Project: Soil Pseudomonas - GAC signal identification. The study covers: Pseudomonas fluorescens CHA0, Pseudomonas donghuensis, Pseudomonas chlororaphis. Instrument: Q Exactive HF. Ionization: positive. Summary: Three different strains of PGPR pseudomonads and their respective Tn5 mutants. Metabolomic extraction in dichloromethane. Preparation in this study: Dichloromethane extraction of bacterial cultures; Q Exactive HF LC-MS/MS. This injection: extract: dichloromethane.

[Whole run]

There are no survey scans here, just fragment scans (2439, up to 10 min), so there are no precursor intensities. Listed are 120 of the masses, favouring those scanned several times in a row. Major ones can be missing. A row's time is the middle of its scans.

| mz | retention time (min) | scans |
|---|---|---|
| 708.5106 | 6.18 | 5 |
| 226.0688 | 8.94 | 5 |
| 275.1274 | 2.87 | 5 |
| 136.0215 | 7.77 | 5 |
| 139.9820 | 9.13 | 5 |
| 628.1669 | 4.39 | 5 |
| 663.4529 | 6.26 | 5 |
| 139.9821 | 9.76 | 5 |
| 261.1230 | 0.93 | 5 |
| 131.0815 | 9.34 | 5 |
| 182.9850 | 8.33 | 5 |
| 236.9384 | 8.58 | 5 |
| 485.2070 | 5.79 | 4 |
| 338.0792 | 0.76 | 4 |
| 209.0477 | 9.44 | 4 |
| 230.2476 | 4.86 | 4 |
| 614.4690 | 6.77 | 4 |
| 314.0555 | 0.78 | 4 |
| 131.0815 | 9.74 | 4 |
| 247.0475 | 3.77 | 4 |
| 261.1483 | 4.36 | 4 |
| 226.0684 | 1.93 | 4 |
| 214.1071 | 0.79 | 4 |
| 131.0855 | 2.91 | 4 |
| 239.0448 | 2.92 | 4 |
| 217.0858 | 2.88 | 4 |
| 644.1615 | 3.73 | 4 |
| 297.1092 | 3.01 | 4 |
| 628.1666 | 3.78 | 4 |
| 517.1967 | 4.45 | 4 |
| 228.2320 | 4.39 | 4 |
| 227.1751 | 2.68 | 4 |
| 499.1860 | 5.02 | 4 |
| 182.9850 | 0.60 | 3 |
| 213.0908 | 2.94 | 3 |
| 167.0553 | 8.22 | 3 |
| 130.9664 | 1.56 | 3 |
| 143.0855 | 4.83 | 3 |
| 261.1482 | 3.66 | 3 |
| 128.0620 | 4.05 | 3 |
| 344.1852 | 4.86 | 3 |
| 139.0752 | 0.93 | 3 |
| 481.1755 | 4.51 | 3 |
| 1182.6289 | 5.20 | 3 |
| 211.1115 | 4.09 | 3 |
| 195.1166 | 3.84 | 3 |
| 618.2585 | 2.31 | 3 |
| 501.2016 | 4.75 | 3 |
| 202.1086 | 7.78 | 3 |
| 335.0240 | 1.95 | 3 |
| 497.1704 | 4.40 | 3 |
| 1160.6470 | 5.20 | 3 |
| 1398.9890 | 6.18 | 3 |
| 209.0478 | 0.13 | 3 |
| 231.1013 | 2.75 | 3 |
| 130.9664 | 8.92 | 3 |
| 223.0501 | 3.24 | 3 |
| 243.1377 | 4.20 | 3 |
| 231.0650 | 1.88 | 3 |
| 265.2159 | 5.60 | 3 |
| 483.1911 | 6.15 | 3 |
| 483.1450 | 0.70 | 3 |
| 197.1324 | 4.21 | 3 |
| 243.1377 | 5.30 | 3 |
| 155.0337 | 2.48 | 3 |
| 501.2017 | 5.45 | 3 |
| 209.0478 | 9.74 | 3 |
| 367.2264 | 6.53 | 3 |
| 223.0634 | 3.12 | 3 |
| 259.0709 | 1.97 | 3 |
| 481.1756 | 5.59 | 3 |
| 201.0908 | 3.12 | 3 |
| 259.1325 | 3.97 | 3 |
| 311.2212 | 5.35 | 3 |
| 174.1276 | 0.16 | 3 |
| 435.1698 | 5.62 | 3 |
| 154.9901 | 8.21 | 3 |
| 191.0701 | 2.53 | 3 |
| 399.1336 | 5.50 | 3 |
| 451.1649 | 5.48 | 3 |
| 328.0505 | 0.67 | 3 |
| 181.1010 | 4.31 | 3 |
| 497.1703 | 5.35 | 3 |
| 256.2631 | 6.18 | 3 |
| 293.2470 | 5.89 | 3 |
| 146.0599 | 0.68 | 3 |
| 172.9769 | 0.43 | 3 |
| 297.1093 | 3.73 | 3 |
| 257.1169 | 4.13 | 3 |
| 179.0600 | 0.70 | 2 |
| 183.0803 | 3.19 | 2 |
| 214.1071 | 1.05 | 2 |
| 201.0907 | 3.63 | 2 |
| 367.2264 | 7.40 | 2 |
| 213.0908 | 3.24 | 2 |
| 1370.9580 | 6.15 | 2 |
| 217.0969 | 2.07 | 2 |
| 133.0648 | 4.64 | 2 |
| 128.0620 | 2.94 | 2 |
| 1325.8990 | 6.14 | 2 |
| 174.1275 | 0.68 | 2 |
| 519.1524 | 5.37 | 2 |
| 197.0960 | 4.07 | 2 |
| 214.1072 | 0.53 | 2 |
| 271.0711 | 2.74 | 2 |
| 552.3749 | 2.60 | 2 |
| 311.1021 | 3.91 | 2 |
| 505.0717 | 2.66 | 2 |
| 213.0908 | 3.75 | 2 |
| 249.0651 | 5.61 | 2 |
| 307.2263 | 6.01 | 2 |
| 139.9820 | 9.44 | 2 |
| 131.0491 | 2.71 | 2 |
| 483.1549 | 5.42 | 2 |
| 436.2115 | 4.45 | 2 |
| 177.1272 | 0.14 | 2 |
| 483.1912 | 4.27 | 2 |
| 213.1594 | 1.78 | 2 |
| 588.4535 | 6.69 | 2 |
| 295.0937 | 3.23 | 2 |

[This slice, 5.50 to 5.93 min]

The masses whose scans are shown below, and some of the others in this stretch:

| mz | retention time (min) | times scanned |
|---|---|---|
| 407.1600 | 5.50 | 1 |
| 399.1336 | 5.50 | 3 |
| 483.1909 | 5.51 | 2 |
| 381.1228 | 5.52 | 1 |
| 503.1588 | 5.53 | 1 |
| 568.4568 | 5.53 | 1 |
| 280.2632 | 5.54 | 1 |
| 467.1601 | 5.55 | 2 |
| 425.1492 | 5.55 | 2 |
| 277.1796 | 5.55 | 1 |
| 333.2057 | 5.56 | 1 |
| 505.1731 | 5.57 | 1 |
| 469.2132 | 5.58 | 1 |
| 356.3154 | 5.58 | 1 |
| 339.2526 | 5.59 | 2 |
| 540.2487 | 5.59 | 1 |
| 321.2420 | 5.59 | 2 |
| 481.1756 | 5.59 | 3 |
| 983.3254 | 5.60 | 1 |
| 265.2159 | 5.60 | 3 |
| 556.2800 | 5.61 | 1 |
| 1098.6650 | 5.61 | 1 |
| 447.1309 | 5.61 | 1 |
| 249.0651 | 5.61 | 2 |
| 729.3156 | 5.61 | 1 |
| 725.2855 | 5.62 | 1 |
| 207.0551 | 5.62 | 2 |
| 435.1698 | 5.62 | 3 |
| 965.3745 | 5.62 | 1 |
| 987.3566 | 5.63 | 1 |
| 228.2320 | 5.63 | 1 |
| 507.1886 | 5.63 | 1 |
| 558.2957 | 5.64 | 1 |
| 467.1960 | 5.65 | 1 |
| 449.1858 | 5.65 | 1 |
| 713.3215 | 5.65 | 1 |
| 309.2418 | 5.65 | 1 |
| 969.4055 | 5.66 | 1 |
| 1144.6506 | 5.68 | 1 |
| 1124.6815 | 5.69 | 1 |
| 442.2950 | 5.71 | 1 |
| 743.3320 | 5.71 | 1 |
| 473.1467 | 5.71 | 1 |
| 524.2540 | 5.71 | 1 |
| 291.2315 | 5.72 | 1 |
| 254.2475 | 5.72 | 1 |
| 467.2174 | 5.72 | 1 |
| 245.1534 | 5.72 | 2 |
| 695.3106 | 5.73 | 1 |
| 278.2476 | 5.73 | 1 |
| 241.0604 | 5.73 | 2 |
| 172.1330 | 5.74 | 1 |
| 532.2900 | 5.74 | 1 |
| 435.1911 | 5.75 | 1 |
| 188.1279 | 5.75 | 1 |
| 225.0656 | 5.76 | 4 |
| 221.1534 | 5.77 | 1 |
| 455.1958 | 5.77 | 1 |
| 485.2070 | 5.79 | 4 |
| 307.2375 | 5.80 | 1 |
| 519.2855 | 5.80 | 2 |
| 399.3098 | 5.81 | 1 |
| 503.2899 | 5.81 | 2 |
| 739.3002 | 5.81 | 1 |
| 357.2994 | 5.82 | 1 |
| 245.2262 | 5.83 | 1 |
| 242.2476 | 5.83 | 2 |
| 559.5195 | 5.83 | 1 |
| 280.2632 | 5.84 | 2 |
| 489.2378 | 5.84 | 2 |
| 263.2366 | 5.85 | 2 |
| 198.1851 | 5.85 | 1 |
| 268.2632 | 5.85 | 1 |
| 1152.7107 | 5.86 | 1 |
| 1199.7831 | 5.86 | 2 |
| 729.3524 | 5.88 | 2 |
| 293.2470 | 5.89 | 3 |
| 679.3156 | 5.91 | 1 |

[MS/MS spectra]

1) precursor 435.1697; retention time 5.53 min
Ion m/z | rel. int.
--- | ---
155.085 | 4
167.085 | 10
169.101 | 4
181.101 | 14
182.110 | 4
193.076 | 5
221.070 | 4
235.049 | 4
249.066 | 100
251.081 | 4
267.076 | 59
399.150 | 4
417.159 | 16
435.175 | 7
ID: Ion formula probably C28H23N2O3+. Estimated probability 0.63.
Peak formulas, by exact mass:
167.085 C13H11+
181.101 C14H13+
193.076 C13H9N2+
249.066 C15H9N2O2+
251.081 C15H11N2O2+
267.076 C15H11N2O3+
417.159 C28H21N2O2+ (H2O lost)
435.175 C28H23N2O3+ (precursor)

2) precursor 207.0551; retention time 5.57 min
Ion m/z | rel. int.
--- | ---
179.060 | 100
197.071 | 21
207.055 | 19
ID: Best structure, with high confidence: phenazine-1-carboxylic acid, O=C(O)c1cccc2nc3ccccc3nc12 (C13H8N2O2, [M+H-H2O]+). Estimated probability 0.96.
Candidates for C13H8N2O2 [M+H-H2O]+, with the chance of each:
phenazine-1-carboxylic acid, O=C(O)c1cccc2nc3ccccc3nc12, p=0.96
other, p=0.04
Peak formulas, by exact mass:
179.060 C12H7N2+ (CO lost)
207.055 C13H7N2O+ (precursor)

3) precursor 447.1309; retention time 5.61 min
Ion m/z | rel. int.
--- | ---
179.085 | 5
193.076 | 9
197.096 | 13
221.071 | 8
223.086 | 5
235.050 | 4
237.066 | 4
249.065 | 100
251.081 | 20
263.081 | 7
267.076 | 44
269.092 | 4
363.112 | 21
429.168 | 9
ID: Likely formula C26H20N2O4 ([M+Na]+, ion C26H20N2NaO4+). This ion alone may not settle the call. Estimated probability 0.78.
Peak formulas, by exact mass:
179.085 C14H11+
193.076 C13H9N2+
197.096 C14H13O+
221.071 C14H9N2O+
223.086 C14H11N2O+
249.065 C15H9N2O2+
251.081 C15H11N2O2+
263.081 C16H11N2O2+
267.076 C15H11N2O3+
269.092 C15H13N2O3+
363.112 C24H15N2O2+ (C2H5NaO2 lost)

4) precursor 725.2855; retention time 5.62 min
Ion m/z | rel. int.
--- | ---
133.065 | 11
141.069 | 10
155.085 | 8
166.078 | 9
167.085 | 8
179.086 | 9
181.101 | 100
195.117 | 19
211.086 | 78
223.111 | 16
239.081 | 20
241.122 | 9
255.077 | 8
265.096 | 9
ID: Fragments with one fitting formula: 155.085 C12H11+. Formula: undetermined. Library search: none.

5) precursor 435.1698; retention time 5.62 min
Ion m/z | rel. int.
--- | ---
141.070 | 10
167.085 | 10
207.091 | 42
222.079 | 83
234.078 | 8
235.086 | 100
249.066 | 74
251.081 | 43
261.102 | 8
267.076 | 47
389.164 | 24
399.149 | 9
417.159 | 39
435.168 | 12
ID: Ion formula C28H23N2O3+; adduct and structure open. Estimated probability 0.95.
Peak formulas, by exact mass:
141.070 C11H9+
167.085 C13H11+
207.091 C14H11N2+
222.079 C14H10N2O+•
235.086 C15H11N2O+
249.066 C15H9N2O2+
251.081 C15H11N2O2+
261.102 C17H13N2O+
267.076 C15H11N2O3+
389.164 C27H21N2O+ (CH2O2 lost)
399.149 C28H19N2O+ (2 H2O lost)
417.159 C28H21N2O2+ (H2O lost)
435.168 C28H23N2O3+ (precursor)

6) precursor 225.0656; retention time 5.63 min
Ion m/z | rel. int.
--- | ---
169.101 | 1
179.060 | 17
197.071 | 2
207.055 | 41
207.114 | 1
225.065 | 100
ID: Ion formula C13H9N2O2+; adduct and structure open. Estimated probability 1.00. Likely class: Diazanaphthalenes.
Peak formulas, by exact mass:
179.060 C12H7N2+ (CH2O2 lost)
197.071 C12H9N2O+ (CO lost)
207.055 C13H7N2O+ (H2O lost)
225.065 C13H9N2O2+ (precursor)

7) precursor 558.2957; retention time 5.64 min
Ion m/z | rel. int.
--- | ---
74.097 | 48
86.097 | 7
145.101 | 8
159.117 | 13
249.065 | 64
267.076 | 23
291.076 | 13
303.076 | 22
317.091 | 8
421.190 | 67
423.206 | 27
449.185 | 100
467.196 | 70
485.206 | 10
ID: Fragments with one fitting formula: 159.117 C12H15+, 145.101 C11H13+, 86.097 C5H12N+, 74.097 C4H12N+. Formula: undetermined. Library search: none.

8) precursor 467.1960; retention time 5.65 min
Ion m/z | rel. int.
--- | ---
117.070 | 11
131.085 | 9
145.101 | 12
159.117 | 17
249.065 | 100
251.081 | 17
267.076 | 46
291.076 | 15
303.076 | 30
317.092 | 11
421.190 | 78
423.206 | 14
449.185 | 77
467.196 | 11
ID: Ion formula C29H27N2O4+; adduct and structure open. Estimated probability 0.99.
Peak formulas, by exact mass:
117.070 C9H9+
131.085 C10H11+
145.101 C11H13+
159.117 C12H15+
249.065 C15H9N2O2+
251.081 C15H11N2O2+
267.076 C15H11N2O3+
291.076 C17H11N2O3+
303.076 C18H11N2O3+
317.092 C19H13N2O3+
421.190 C28H25N2O2+ (CH2O2 lost)
423.206 C28H27N2O2+ (CO2 lost)
449.185 C29H25N2O3+ (H2O lost)
467.196 C29H27N2O4+ (precursor)

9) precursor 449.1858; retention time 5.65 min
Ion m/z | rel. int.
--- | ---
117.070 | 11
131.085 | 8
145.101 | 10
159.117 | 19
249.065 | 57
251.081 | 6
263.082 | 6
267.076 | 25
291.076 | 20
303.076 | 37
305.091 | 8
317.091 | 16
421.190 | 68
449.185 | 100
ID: Ion formula C29H25N2O3+; adduct and structure open. This ion alone may not settle the call. Estimated probability 0.95.
Peak formulas, by exact mass:
117.070 C9H9+
131.085 C10H11+
145.101 C11H13+
159.117 C12H15+
249.065 C15H9N2O2+
251.081 C15H11N2O2+
263.082 C16H11N2O2+
267.076 C15H11N2O3+
291.076 C17H11N2O3+
303.076 C18H11N2O3+
305.091 C18H13N2O3+
421.190 C28H25N2O2+ (CO lost)
449.185 C29H25N2O3+ (precursor)

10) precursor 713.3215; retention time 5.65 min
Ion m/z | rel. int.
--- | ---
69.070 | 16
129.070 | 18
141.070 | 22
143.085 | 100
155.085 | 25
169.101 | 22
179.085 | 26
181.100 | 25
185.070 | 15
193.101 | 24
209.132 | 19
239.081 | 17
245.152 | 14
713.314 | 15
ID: Fragments with one fitting formula: 143.085 C11H11+, 141.070 C11H9+, 129.070 C10H9+, 69.070 C5H9+. Formula: undetermined. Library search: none.

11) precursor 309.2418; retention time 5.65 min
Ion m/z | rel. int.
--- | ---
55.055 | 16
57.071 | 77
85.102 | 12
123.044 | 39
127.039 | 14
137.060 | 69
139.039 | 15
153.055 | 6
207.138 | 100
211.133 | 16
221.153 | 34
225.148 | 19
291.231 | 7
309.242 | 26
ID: Likely formula C19H32O3 ([M+H]+, ion C19H33O3+). Estimated probability 0.94.
Peak formulas, by exact mass:
55.055 C4H7+
57.071 C4H9+
85.102 C6H13+
123.044 C7H7O2+
127.039 C6H7O3+
137.060 C8H9O2+
139.039 C7H7O3+
153.055 C8H9O3+
207.138 C13H19O2+
211.133 C12H19O3+ (C7H14 lost)
221.153 C14H21O2+ (C5H12O lost)
225.148 C13H21O3+ (C6H12 lost)
291.231 C19H31O2+ (H2O lost)
309.242 C19H33O3+ (precursor)

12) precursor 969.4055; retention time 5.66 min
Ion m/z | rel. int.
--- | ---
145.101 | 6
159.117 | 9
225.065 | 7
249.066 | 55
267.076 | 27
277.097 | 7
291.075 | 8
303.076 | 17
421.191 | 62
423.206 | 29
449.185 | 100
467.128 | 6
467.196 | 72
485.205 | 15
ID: Fragments with one fitting formula: 159.117 C12H15+, 145.101 C11H13+. Formula: undetermined. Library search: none.

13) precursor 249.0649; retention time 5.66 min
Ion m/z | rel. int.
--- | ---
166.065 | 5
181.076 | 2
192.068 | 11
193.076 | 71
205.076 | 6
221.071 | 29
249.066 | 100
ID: Likely calcium adduct ion: CaC9H13N4O2+. Estimated probability 0.64.

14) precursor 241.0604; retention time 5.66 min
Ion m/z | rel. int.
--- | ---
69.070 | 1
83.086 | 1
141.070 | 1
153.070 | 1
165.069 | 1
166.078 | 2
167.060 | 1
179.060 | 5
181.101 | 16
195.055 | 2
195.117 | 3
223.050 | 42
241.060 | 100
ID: Likely formula C13H8N2O3 ([M+H]+, ion C13H9N2O3+). Estimated probability 0.97. Likely class: Diazanaphthalenes.
Candidates for C13H8N2O3 [M+H]+, with the chance of each:
2-Hydroxyphenanzine-1-Carboxylic acid, O=C(O)c1c2[nH]c3ccccc3nc-2ccc1=O, p=0.09
6-hydroxyphenazine-1-carboxylic acid, O=C(O)c1cccc2nc3c(O)cccc3nc12, p=0.09
1,4-DPCA, O=C(O)c1c[nH]c2c(ccc3cccnc32)c1=O, p=0.07
other, p=0.75
Peak formulas, by exact mass:
179.060 C12H7N2+ (CH2O3 lost)
223.050 C13H7N2O2+ (H2O lost)
241.060 C13H9N2O3+ (precursor)

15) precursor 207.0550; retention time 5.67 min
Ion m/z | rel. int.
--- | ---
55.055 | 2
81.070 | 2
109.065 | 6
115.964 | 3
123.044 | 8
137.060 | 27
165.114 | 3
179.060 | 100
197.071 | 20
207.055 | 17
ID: Likely phenazine-1-carboxylic acid, O=C(O)c1cccc2nc3ccccc3nc12 (C13H8N2O2, [M+H-H2O]+). Estimated probability 0.76. Likely class: Diazanaphthalenes. A better scan would help confirm this.
Candidates for C13H8N2O2 [M+H-H2O]+, with the chance of each:
phenazine-1-carboxylic acid, O=C(O)c1cccc2nc3ccccc3nc12, p=0.76
phenazin-1-yl formate, O=COc1cccc2nc3ccccc3nc12, p=0.04
other, p=0.20
Peak formulas, by exact mass:
179.060 C12H7N2+ (CO lost)
207.055 C13H7N2O+ (precursor)

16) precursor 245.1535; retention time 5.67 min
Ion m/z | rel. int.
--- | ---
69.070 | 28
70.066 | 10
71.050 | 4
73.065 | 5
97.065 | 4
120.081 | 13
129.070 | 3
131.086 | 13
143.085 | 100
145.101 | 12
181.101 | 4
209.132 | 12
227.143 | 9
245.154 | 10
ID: Formula only (level 4): ion C16H21O2+; adduct uncertain.
Peak formulas, by exact mass:
69.070 C5H9+
73.065 C4H9O+
97.065 C6H9O+
131.086 C10H11+
143.085 C11H11+
145.101 C11H13+
181.101 C14H13+
209.132 C16H17+ (2 H2O lost)
227.143 C16H19O+ (H2O lost)
245.154 C16H21O2+ (precursor)

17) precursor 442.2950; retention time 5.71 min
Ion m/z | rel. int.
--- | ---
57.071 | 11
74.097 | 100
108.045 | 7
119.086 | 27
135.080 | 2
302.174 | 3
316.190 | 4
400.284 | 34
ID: Formula C27H39NO4 ([M+H]+), rings plus double bonds: 9. No structure assigned.
Peak formulas, by exact mass:
57.071 C4H9+
74.097 C4H12N+
108.045 C6H6NO+
119.086 C9H11+
400.284 C25H38NO3+ (C2H2O lost)

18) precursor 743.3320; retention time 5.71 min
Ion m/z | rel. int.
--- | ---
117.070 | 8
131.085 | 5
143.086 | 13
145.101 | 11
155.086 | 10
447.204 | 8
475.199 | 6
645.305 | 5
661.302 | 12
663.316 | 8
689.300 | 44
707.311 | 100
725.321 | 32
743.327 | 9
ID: Neutral losses: 3 H2O to 689.300. Fragments with one fitting formula: 145.101 C11H13+, 143.086 C11H11+, 117.070 C9H9+. Formula: undetermined. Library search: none.

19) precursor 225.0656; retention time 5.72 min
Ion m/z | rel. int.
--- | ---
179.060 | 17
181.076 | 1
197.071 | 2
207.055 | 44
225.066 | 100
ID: Ion formula C13H9N2O2+; adduct and structure open. Estimated probability 1.00. Likely class: Diazanaphthalenes.
Peak formulas, by exact mass:
179.060 C12H7N2+ (CH2O2 lost)
207.055 C13H7N2O+ (H2O lost)
225.066 C13H9N2O2+ (precursor)

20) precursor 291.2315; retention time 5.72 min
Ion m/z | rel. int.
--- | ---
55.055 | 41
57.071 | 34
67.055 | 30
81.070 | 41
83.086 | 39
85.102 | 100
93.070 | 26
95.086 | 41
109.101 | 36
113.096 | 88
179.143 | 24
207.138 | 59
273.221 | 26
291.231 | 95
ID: Ion formula C19H31O2+; adduct and structure open. Estimated probability 1.00.
Peak formulas, by exact mass:
55.055 C4H7+
57.071 C4H9+
67.055 C5H7+
81.070 C6H9+
83.086 C6H11+
85.102 C6H13+
93.070 C7H9+
95.086 C7H11+
109.101 C8H13+
113.096 C7H13O+
179.143 C12H19O+
207.138 C13H19O2+ (C6H12 lost)
273.221 C19H29O+ (H2O lost)
291.231 C19H31O2+ (precursor)

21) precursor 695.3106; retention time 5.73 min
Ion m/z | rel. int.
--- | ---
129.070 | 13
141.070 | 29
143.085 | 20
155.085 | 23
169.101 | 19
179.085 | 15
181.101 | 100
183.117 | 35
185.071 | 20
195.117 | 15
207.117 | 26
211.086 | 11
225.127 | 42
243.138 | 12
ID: Formula candidates: C44H43N2O6+, score 0.61. If right, neutral C44H42N2O6, [M+H]+. If C44H43N2O6+: fragment formulas: 243.138 C16H19O2+, 225.127 C16H17O+, 211.086 C13H11N2O+, 207.117 C16H15+, 195.117 C15H15+, 185.071 C11H9N2O+, 183.117 C14H15+, 181.101 C14H13+, 179.085 C14H11+, 169.101 C13H13+, 155.085 C12H11+, 143.085 C11H11+, 141.070 C11H9+, 129.070 C10H9+. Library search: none.

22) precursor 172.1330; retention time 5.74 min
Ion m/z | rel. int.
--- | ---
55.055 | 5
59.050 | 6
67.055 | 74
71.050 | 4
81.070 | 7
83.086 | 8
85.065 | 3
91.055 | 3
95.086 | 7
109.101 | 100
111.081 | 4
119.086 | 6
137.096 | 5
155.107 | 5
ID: Ion formula C9H18NO2+; adduct and structure open. Estimated probability 1.00.
Peak formulas, by exact mass:
55.055 C4H7+
59.050 C3H7O+
67.055 C5H7+
81.070 C6H9+ (C3H9NO2 lost)
83.086 C6H11+ (C3H7NO2 lost)
95.086 C7H11+ (C2H7NO2 lost)
109.101 C8H13+ (CH5NO2 lost)
119.086 C9H11+ (2 H2O + NH3 lost)
137.096 C9H13O+ (H2O + NH3 lost)
155.107 C9H15O2+ (NH3 lost)

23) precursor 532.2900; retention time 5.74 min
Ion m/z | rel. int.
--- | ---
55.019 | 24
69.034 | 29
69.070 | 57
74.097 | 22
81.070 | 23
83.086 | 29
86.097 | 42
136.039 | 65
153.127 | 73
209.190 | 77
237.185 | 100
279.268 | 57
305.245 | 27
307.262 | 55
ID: Formula only (level 4): C28H36F3N5O2, [M+H]+.
Peak formulas, by exact mass:
55.019 C3H3O+
69.034 C4H5O+
69.070 C5H9+
74.097 C4H12N+
81.070 C6H9+
83.086 C6H11+
86.097 C5H12N+
136.039 C7H6NO2+
153.127 C10H17O+
209.190 C14H25O+
237.185 C15H25O2+
279.268 C19H35O+
305.245 C18H32F3+
307.262 C18H33N3O+•

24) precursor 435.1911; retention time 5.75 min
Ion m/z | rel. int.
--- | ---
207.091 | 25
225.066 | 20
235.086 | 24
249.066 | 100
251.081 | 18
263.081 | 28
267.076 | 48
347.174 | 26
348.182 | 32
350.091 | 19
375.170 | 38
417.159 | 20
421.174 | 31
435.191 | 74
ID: Ion formula probably C25H27N2O5+. Estimated probability 0.63.
Peak formulas, by exact mass:
207.091 C14H11N2+
225.066 C13H9N2O2+
235.086 C15H11N2O+
249.066 C15H9N2O2+
251.081 C15H11N2O2+
263.081 C16H11N2O2+
267.076 C15H11N2O3+
350.091 C19H14N2O5+•
375.170 C23H23N2O3+ (C2H4O2 lost)
435.191 C25H27N2O5+ (precursor)

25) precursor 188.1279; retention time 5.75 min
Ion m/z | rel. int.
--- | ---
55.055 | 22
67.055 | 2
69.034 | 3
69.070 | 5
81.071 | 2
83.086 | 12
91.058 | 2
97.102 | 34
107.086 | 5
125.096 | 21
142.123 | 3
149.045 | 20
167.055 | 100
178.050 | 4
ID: Ion formula C9H18NO3+; adduct and structure open. Much of the strong signal is not assigned to this ion.

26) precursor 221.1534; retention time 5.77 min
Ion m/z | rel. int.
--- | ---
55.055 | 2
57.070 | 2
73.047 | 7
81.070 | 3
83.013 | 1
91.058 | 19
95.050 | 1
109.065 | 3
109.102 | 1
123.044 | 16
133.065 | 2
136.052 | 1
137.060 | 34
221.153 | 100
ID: Likely formula C14H20O2 ([M+H]+, ion C14H21O2+). Estimated probability 0.75.
Peak formulas, by exact mass:
55.055 C4H7+
57.070 C4H9+
81.070 C6H9+
83.013 C4H3O2+
109.065 C7H9O+
123.044 C7H7O2+ (C7H14 lost)
133.065 C9H9O+ (C5H12O lost)
137.060 C8H9O2+ (C6H12 lost)
221.153 C14H21O2+ (precursor)

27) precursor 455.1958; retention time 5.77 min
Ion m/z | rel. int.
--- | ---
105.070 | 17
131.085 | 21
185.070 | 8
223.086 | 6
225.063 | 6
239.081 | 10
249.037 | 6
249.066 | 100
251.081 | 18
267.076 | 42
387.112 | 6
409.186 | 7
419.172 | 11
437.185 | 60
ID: Ion formula probably C28H27N2O4+. Estimated probability 0.64.
Peak formulas, by exact mass:
105.070 C8H9+
131.085 C10H11+
223.086 C14H11N2O+
239.081 C14H11N2O2+
249.066 C15H9N2O2+
251.081 C15H11N2O2+
267.076 C15H11N2O3+

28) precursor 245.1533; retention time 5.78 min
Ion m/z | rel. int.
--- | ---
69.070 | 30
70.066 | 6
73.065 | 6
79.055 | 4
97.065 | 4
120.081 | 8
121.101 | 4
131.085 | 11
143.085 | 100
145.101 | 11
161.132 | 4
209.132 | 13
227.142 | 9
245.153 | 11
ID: Ion formula C16H21O2+; adduct and structure open. Estimated probability 0.99.
Peak formulas, by exact mass:
69.070 C5H9+
73.065 C4H9O+
79.055 C6H7+
97.065 C6H9O+
131.085 C10H11+
143.085 C11H11+
145.101 C11H13+
209.132 C16H17+ (2 H2O lost)
227.142 C16H19O+ (H2O lost)
245.153 C16H21O2+ (precursor)

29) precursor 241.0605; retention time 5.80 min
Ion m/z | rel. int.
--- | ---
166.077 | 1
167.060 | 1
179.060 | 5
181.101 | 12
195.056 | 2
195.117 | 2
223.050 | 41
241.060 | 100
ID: Likely formula C13H8N2O3 ([M+H]+, ion C13H9N2O3+). Estimated probability 0.98. Likely class: Diazanaphthalenes.
Candidates for C13H8N2O3 [M+H]+, with the chance of each:
2-Hydroxyphenanzine-1-Carboxylic acid, O=C(O)c1c2[nH]c3ccccc3nc-2ccc1=O, p=0.10
6-hydroxyphenazine-1-carboxylic acid, O=C(O)c1cccc2nc3c(O)cccc3nc12, p=0.10
1,4-DPCA, O=C(O)c1c[nH]c2c(ccc3cccnc32)c1=O, p=0.07
other, p=0.73
Peak formulas, by exact mass:
179.060 C12H7N2+ (CH2O3 lost)
195.056 C12H7N2O+ (CH2O2 lost)
223.050 C13H7N2O2+ (H2O lost)
241.060 C13H9N2O3+ (precursor)

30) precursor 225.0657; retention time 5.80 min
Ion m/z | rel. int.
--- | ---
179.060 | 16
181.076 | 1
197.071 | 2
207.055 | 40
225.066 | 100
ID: Ion formula C13H9N2O2+; adduct and structure open. Estimated probability 1.00. Likely class: Diazanaphthalenes.
Peak formulas, by exact mass:
179.060 C12H7N2+ (CH2O2 lost)
207.055 C13H7N2O+ (H2O lost)
225.066 C13H9N2O2+ (precursor)

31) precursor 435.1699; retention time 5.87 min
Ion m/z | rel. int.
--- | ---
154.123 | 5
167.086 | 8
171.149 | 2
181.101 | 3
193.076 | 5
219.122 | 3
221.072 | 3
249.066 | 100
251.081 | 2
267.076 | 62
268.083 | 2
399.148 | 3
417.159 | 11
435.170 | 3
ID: Ion formula probably C28H23N2O3+. Estimated probability 0.63.
Peak formulas, by exact mass:
167.086 C13H11+
193.076 C13H9N2+
249.066 C15H9N2O2+
267.076 C15H11N2O3+
435.170 C28H23N2O3+ (precursor)

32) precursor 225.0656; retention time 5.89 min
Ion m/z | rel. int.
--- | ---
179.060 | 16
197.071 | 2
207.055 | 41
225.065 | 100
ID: Likely phenazine-1-carboxylic acid, O=C(O)c1cccc2nc3ccccc3nc12 (C13H8N2O2, [M+H]+). Estimated probability 0.90.
Candidates for C13H8N2O2 [M+H]+, with the chance of each:
phenazine-1-carboxylic acid, O=C(O)c1cccc2nc3ccccc3nc12, p=0.90
other, p=0.10
Peak formulas, by exact mass:
179.060 C12H7N2+ (CH2O2 lost)
197.071 C12H9N2O+ (CO lost)
207.055 C13H7N2O+ (H2O lost)
225.065 C13H9N2O2+ (precursor)

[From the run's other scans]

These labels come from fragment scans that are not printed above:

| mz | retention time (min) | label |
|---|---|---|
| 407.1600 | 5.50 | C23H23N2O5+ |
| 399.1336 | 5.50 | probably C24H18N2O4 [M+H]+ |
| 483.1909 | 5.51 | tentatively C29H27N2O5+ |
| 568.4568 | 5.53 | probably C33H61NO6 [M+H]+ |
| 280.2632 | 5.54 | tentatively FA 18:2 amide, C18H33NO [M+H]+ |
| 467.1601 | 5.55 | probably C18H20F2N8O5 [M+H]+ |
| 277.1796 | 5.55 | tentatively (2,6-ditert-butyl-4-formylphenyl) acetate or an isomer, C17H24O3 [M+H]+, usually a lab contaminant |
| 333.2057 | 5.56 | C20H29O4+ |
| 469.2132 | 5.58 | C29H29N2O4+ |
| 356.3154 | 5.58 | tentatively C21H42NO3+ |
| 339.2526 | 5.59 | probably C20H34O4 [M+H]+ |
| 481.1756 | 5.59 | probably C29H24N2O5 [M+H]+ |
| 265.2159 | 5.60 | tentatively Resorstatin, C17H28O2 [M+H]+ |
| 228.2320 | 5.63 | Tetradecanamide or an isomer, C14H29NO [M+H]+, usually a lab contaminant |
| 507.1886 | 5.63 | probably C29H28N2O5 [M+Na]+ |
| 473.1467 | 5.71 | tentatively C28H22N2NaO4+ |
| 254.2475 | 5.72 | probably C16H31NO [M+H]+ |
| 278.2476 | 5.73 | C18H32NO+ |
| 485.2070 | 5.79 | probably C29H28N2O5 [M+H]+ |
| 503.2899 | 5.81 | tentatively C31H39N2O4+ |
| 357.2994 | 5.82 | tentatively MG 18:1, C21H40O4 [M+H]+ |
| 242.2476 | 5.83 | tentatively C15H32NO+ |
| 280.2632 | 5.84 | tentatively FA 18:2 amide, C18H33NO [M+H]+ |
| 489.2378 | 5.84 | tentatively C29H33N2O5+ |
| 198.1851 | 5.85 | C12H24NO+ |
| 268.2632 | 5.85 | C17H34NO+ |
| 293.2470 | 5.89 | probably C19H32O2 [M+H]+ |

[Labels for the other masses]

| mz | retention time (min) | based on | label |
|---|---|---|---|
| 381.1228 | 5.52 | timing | probably [M+H-H2O]+ of the molecule that gives 399.1336 (C24H18N2O4) |
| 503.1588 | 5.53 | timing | probably [M+Na]+ of the molecule that gives 481.1756 (C29H24N2O5) |
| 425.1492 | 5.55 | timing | probably [M+H]+ of the molecule that gives 447.1309 (C26H20N2O4) |
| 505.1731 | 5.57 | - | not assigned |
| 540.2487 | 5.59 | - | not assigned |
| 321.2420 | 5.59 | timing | probably [M+H-H2O]+ of the molecule that gives 339.2526 (C20H34O4) |
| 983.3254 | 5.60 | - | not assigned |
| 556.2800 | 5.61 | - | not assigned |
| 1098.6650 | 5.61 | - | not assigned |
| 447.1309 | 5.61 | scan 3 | probably C26H20N2O4 [M+Na]+ |
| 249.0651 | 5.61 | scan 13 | probably a calcium adduct ion |
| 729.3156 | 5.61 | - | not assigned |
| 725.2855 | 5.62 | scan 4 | not assigned |
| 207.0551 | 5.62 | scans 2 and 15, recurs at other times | phenazine-1-carboxylic acid, C13H8N2O2 [M+H-H2O]+ (perhaps background, or a peak's tail) |
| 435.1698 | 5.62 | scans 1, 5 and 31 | tentatively C28H23N2O3+ |
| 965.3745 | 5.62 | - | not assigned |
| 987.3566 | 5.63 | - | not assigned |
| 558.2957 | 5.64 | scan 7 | not assigned |
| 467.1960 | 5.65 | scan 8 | C29H27N2O4+ |
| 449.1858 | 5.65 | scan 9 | probably C29H25N2O3+ |
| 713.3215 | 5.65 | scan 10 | not assigned |
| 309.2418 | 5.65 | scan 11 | probably C19H32O3 [M+H]+ |
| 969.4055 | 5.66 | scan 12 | not assigned |
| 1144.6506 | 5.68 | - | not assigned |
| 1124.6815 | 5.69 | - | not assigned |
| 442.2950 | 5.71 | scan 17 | probably C27H39NO4 [M+H]+ |
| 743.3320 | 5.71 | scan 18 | not assigned |
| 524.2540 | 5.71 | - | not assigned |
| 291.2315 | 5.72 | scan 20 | C19H31O2+ |
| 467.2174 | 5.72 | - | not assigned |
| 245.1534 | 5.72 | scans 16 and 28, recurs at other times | C16H21O2+ (perhaps background, or a peak's tail) |
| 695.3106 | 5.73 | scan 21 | not assigned |
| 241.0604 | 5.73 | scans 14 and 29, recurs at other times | probably C13H8N2O3 [M+H]+ (perhaps background, or a peak's tail) |
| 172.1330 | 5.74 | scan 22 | C9H18NO2+ |
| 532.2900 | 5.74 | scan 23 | probably C28H36F3N5O2 [M+H]+ |
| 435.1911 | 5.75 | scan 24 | tentatively C25H27N2O5+ |
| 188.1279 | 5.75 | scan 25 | probably C9H18NO3+ (the spectrum may be mixed) |
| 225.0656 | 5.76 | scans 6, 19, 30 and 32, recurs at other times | likely phenazine-1-carboxylic acid, C13H8N2O2 [M+H]+ (perhaps background, or a peak's tail) |
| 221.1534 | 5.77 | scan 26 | probably C14H20O2 [M+H]+ |
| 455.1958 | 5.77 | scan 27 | tentatively C28H27N2O4+ |
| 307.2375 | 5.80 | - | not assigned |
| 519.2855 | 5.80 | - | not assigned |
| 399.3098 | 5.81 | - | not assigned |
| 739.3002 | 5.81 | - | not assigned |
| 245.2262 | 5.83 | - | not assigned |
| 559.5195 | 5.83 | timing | probably [2M+H]+ of the molecule that gives 280.2632 (tentatively FA 18:2 amide) |
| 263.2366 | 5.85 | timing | probably [M+H-NH3]+ of the molecule that gives 280.2632 (tentatively FA 18:2 amide) |
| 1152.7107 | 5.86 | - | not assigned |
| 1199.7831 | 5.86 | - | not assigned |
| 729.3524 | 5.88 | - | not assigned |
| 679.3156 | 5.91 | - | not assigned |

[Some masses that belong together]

- At 5.50 min, 2 masses probably come from one molecule, C24H18N2O4: 399.1336 [M+H]+ and 381.1228 [M+H-H2O]+.
- At 5.59 min, 2 masses probably come from one molecule, C20H34O4: 339.2526 [M+H]+ and 321.2420 [M+H-H2O]+.
- At 5.59 min, 2 masses probably come from one molecule, C29H24N2O5: 481.1756 [M+H]+ and 503.1588 [M+Na]+.
- At 5.61 min, 2 masses probably come from one molecule, C26H20N2O4: 447.1309 [M+Na]+ and 425.1492 [M+H]+.
- At 5.84 min, 3 masses probably come from one molecule, tentatively FA 18:2 amide (C18H33NO): 280.2632 [M+H]+, 559.5195 [2M+H]+ and 263.2366 [M+H-NH3]+.